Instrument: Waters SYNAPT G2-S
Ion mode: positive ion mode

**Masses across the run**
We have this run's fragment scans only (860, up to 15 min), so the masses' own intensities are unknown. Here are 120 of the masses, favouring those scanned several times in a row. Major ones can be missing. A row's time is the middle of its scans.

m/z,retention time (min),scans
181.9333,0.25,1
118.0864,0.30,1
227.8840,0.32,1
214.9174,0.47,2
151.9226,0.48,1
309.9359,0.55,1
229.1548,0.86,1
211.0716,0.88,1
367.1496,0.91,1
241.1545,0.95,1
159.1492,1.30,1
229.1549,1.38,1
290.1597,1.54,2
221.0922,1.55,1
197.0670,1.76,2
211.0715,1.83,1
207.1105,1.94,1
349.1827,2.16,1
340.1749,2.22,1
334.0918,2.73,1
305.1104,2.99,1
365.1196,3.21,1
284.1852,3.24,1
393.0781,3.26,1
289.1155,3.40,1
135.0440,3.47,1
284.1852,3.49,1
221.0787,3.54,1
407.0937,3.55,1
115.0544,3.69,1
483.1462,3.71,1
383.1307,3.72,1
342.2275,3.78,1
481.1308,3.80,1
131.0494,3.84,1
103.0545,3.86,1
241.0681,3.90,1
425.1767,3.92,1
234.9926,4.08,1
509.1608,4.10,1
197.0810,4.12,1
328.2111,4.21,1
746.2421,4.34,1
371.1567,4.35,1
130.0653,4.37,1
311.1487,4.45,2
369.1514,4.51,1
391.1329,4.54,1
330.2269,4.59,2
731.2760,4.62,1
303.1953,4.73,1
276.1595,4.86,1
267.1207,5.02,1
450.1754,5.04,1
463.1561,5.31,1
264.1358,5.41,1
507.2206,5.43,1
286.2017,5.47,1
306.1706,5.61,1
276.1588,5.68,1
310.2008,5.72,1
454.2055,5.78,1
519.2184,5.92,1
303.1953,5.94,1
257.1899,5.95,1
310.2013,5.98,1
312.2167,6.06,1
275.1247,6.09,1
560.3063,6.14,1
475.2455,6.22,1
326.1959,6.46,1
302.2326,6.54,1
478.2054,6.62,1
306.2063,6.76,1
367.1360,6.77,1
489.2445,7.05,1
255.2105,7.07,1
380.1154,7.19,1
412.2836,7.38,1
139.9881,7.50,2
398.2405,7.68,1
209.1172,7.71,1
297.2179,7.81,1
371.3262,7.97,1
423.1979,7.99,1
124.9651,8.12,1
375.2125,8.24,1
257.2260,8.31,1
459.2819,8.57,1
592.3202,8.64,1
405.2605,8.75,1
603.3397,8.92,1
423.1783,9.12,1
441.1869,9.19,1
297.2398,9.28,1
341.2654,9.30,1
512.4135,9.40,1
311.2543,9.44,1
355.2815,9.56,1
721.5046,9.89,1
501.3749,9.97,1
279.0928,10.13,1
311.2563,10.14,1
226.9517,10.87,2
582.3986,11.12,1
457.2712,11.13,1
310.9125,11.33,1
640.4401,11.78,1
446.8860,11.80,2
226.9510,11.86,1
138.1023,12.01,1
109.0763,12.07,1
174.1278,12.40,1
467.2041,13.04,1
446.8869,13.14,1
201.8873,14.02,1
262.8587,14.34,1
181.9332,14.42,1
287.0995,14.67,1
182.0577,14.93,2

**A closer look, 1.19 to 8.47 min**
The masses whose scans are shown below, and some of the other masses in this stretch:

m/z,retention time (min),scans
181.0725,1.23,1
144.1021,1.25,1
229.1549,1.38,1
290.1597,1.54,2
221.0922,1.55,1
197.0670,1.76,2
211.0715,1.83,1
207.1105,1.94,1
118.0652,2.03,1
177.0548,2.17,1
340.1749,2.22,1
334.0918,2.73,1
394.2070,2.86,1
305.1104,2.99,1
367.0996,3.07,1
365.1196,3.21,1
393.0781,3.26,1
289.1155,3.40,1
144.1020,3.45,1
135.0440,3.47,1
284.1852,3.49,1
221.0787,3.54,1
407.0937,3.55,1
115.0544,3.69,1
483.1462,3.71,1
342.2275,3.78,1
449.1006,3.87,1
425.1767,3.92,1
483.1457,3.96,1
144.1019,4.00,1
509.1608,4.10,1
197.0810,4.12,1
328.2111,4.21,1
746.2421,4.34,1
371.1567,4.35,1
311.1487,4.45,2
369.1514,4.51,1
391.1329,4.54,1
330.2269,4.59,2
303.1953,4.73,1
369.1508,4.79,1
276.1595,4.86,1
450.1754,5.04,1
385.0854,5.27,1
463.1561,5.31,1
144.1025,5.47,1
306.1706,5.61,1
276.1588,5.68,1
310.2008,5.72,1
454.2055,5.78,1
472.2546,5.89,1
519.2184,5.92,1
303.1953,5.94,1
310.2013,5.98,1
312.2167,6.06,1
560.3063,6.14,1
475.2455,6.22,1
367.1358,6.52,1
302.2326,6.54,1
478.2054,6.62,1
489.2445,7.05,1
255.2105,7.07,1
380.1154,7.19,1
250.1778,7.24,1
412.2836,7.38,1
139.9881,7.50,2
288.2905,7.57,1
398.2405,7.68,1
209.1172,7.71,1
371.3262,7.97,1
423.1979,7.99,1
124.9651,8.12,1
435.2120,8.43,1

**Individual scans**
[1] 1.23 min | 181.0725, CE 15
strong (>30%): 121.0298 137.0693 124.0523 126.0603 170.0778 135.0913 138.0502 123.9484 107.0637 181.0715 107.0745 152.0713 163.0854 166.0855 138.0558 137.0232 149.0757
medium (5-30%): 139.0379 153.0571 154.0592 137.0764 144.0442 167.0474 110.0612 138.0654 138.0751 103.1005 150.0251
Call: Tentative composition C7H9N4O2+. A better scan would help confirm this. Much of the strong signal is not assigned to this ion. The spectrum may be mixed.

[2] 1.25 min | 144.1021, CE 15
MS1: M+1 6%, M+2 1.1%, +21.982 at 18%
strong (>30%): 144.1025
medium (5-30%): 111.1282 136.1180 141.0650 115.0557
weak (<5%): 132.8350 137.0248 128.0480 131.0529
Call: Tentative composition C7H14NO2+.

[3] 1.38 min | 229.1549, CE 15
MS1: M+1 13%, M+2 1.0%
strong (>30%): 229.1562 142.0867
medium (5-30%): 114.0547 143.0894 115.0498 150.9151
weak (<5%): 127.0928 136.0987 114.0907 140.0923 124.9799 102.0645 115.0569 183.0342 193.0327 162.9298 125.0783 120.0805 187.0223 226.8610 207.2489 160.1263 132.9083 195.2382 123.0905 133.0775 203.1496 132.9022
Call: Tentative composition C11H21N2O3+. Confidence 0.54.
Peak assignments: m/z 114.0547 C5H8NO2+; m/z 114.0907 C6H12NO+; m/z 115.0498 C4H7N2O2+; m/z 142.0867 C7H12NO2+; m/z 229.1562 C11H21N2O3+ (precursor)

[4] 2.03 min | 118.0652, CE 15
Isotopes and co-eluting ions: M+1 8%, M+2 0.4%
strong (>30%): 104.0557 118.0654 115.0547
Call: Composition C8H8N+; not identified further. May be an in-source fragment. Much of the strong signal is not assigned to this ion.

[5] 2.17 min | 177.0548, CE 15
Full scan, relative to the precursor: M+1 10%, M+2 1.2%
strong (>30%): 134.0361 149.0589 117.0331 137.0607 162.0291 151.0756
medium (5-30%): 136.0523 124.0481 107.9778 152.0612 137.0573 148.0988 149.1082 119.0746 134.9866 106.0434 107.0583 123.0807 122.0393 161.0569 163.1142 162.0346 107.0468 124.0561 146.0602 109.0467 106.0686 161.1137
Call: Composition C10H9O3+; not identified further. Much of the strong signal is not assigned to this ion.

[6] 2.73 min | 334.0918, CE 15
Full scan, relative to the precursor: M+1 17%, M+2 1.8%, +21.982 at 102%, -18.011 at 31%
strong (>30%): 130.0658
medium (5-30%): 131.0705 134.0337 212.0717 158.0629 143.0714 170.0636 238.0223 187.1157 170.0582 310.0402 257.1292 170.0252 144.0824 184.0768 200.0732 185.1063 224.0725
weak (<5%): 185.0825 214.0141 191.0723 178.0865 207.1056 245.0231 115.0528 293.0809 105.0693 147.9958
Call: Tentative composition C16H16NO7+. Confidence 0.54.
Peak assignments: m/z 130.0658 C9H8N+; m/z 143.0714 C7H11O3+; m/z 178.0865 C10H12NO2+; m/z 184.0768 C12H10NO+; m/z 212.0717 C13H10NO2+; m/z 224.0725 C14H10NO2+

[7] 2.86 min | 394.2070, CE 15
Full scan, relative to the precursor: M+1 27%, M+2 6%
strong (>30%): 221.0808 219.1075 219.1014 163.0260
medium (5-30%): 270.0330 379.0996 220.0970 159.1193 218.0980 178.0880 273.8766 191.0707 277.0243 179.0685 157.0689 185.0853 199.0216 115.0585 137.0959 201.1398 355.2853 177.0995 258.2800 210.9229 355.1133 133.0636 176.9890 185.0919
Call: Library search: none. No formula scored well.

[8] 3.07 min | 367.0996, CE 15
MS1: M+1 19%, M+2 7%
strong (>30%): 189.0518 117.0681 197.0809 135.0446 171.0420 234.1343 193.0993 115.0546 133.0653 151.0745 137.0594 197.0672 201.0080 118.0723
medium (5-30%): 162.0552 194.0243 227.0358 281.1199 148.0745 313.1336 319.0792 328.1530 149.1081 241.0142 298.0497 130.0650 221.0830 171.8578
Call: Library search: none. No formula scored well. Fragments with one fitting formula: 130.0650 C9H8N+, 115.0546 C9H7+. Commonly read as 130.0650 (indole methylene), though other structures fit.

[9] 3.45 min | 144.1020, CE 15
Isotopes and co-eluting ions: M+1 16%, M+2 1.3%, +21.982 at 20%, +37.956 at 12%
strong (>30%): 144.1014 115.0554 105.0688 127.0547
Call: Composition C7H14NO2+; not identified further. Much of the strong signal is not assigned to this ion.

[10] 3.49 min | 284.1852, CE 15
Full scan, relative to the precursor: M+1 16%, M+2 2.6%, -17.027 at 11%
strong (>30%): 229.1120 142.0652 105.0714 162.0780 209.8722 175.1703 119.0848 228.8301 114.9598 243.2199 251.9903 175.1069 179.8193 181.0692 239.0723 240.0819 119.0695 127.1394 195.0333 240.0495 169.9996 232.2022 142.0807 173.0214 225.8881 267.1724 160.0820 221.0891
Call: Tentative composition C15H26NO4+. A better scan would help confirm this. Much of the strong signal is not assigned to this ion.

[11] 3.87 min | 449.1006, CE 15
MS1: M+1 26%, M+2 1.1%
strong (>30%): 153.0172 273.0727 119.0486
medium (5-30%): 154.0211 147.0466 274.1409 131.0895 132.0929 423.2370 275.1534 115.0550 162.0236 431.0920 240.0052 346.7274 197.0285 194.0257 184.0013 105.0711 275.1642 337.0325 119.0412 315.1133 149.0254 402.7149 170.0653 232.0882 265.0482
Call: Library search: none. Formula candidates: C20H21N2O8S+, score 0.23. Mass differences fit H2O to 431.0920. Fragments with one fitting formula: 115.0550 C9H7+, 105.0711 C8H9+.

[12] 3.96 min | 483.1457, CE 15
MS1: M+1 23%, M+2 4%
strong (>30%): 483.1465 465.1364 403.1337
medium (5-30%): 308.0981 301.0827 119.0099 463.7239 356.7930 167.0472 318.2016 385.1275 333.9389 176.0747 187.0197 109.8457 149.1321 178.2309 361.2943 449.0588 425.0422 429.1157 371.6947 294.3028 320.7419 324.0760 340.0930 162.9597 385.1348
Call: Tentative composition C20H28NaO12+. A better scan would help confirm this.

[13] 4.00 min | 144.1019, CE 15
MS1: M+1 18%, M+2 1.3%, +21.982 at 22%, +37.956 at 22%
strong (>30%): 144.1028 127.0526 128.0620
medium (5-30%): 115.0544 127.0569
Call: Tentative composition C7H14NO2+. A better scan would help confirm this.

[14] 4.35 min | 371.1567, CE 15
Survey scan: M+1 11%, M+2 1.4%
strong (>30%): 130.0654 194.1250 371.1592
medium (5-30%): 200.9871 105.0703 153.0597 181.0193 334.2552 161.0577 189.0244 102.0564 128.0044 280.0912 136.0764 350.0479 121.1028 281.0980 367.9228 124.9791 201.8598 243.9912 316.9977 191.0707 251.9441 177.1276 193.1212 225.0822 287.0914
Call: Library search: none. No formula scored well. Fragments with one fitting formula: 130.0654 C9H8N+, 105.0703 C8H9+, 102.0564 C4H8NO2+. Commonly read as 130.0654 (indole methylene), though other structures fit.

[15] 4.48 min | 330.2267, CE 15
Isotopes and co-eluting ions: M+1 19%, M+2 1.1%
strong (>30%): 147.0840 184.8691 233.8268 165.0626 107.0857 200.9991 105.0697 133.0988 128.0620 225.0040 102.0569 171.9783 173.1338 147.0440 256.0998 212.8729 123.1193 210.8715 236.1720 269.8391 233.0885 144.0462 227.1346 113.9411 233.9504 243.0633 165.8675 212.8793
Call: Composition C17H32NO5+; not identified further. A better scan would help confirm this. Much of the strong signal is not assigned to this ion.

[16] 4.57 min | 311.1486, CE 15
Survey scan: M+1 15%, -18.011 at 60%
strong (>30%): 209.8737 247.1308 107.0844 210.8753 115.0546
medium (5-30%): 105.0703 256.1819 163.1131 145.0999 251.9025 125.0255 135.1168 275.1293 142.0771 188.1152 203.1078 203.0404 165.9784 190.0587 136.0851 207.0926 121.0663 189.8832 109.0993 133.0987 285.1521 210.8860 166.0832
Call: Tentative composition C16H23O6+. Much of the strong signal is not assigned to this ion.

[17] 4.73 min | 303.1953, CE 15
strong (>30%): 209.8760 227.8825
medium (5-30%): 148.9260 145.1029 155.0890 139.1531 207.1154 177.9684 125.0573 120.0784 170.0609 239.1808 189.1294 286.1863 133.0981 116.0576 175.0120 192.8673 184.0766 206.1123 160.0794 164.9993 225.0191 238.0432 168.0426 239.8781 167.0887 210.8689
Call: Tentative composition C19H27O3+. Much of the strong signal is not assigned to this ion. The spectrum may be mixed.

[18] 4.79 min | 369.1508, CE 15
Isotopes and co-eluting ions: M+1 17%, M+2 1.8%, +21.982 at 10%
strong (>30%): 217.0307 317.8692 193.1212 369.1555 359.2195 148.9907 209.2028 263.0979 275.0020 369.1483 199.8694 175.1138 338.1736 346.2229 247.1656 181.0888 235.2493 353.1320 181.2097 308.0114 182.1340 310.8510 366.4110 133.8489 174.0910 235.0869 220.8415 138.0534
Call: Tentative composition C16H26NaO8+. A better scan would help confirm this. Much of the strong signal is not assigned to this ion.

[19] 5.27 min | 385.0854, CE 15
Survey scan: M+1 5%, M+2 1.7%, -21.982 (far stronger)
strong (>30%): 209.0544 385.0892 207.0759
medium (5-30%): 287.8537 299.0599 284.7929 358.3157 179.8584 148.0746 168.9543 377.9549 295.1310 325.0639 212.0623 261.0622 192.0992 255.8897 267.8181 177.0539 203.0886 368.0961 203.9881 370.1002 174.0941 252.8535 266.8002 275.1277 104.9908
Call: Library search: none. No formula scored well. Mass differences fit C2H4O2 to 325.0639, C6H8O6 to 209.0544.

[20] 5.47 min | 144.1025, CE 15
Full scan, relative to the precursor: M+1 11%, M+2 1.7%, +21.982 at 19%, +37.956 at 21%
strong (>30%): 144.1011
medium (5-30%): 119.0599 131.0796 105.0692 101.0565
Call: Tentative composition C7H14NO2+. A better scan would help confirm this.

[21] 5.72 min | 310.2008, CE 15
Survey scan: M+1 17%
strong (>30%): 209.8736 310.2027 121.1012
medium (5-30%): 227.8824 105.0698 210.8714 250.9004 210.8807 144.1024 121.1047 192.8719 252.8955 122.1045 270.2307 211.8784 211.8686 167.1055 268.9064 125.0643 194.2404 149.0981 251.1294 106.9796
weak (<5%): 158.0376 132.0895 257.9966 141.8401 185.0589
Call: Tentative composition C17H28NO4+. Much of the strong signal is not assigned to this ion.

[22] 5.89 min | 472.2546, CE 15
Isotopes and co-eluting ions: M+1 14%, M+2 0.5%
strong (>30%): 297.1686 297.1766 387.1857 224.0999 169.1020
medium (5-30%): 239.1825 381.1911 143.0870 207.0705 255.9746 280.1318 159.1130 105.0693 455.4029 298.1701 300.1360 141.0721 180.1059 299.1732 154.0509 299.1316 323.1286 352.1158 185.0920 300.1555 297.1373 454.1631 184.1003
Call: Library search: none. No formula scored well. Mass differences fit C3H9NO2 to 381.1911. Fragments with one fitting formula: 169.1020 C13H13+.

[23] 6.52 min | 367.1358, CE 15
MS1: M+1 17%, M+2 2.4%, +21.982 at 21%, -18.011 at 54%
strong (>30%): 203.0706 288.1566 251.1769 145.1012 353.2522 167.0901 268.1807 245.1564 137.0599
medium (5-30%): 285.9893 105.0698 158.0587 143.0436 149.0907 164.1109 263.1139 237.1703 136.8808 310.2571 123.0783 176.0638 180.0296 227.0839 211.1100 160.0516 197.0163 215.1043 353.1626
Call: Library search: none. No formula scored well. Fragments with one fitting formula: 145.1012 C11H13+, 105.0698 C8H9+.

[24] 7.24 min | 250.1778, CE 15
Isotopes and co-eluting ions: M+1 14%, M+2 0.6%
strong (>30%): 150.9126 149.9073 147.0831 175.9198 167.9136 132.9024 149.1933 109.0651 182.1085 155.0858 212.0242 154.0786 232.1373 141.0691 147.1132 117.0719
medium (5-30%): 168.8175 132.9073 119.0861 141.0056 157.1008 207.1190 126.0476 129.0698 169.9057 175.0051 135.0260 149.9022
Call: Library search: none. No formula scored well.

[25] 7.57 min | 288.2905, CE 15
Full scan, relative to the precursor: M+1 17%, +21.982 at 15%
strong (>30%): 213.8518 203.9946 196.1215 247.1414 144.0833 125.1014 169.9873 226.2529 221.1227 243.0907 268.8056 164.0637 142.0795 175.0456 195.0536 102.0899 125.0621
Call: Tentative composition C17H38NO2+. A better scan would help confirm this. Much of the strong signal is not assigned to this ion.

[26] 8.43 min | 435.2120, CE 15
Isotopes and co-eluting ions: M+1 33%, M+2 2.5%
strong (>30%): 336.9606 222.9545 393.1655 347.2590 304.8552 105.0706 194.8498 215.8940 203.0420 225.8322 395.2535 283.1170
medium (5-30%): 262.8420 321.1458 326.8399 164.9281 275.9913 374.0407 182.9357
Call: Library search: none. No formula scored well. Mass differences fit C3H6 to 393.1655. Fragments with one fitting formula: 105.0706 C8H9+.

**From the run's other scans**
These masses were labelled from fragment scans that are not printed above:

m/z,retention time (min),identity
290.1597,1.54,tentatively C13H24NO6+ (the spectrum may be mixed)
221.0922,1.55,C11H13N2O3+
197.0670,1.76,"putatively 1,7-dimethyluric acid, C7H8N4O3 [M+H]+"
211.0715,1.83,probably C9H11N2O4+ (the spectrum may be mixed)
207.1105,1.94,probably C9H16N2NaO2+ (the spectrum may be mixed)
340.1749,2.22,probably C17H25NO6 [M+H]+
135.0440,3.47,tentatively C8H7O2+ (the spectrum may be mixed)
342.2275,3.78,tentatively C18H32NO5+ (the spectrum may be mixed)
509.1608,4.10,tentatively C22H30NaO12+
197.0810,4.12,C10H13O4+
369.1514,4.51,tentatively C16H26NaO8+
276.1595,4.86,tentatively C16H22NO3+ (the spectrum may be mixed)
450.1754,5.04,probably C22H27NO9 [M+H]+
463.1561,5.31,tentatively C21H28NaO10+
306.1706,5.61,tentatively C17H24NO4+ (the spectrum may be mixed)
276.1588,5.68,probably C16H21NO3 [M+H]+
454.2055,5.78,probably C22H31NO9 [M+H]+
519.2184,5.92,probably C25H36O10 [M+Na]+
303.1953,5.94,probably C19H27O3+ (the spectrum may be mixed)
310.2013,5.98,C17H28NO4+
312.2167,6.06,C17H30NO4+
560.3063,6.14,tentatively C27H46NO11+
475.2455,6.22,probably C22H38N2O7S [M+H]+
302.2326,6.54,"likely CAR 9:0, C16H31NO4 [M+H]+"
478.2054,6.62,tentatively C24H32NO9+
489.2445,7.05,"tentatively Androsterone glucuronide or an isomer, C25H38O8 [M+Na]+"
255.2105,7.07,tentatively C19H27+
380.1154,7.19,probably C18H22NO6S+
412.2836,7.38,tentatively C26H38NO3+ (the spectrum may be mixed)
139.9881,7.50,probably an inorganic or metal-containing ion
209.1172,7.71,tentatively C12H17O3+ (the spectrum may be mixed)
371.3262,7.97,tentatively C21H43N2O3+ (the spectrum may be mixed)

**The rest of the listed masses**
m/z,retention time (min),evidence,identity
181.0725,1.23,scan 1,tentatively C7H9N4O2+ (the spectrum may be mixed)
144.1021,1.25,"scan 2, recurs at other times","tentatively C7H14NO2+ (perhaps background, or a peak's tail)"
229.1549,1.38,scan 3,tentatively C11H21N2O3+
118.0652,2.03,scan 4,probably C8H8N+ (the spectrum may be mixed)
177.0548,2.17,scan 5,probably C10H9O3+ (the spectrum may be mixed)
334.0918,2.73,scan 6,tentatively C16H16NO7+
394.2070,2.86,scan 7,unlabelled
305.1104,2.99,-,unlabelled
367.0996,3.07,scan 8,unlabelled
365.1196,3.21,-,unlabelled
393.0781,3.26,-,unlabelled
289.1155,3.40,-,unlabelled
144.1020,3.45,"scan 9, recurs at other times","probably C7H14NO2+ (the spectrum may be mixed) (perhaps background, or a peak's tail)"
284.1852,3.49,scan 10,tentatively C15H26NO4+ (the spectrum may be mixed)
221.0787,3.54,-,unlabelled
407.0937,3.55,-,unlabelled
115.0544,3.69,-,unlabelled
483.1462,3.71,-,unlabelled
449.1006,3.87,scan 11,unlabelled
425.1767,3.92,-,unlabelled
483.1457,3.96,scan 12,tentatively C20H28NaO12+
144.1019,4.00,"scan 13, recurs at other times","tentatively C7H14NO2+ (perhaps background, or a peak's tail)"
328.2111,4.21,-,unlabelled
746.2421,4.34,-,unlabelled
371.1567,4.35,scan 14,unlabelled
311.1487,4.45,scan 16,tentatively C16H23O6+ (the spectrum may be mixed)
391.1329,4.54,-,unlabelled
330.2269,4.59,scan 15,probably C17H32NO5+ (the spectrum may be mixed)
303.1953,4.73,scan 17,tentatively C19H27O3+ (the spectrum may be mixed)
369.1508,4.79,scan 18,tentatively C16H26NaO8+ (the spectrum may be mixed)
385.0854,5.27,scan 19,unlabelled
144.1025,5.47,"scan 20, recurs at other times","tentatively C7H14NO2+ (perhaps background, or a peak's tail)"
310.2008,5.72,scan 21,tentatively C17H28NO4+ (the spectrum may be mixed)
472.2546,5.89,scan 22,unlabelled
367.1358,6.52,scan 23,unlabelled
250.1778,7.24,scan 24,unlabelled
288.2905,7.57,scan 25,tentatively C17H38NO2+ (the spectrum may be mixed)
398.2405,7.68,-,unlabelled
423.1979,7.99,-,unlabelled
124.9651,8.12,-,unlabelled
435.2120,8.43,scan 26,unlabelled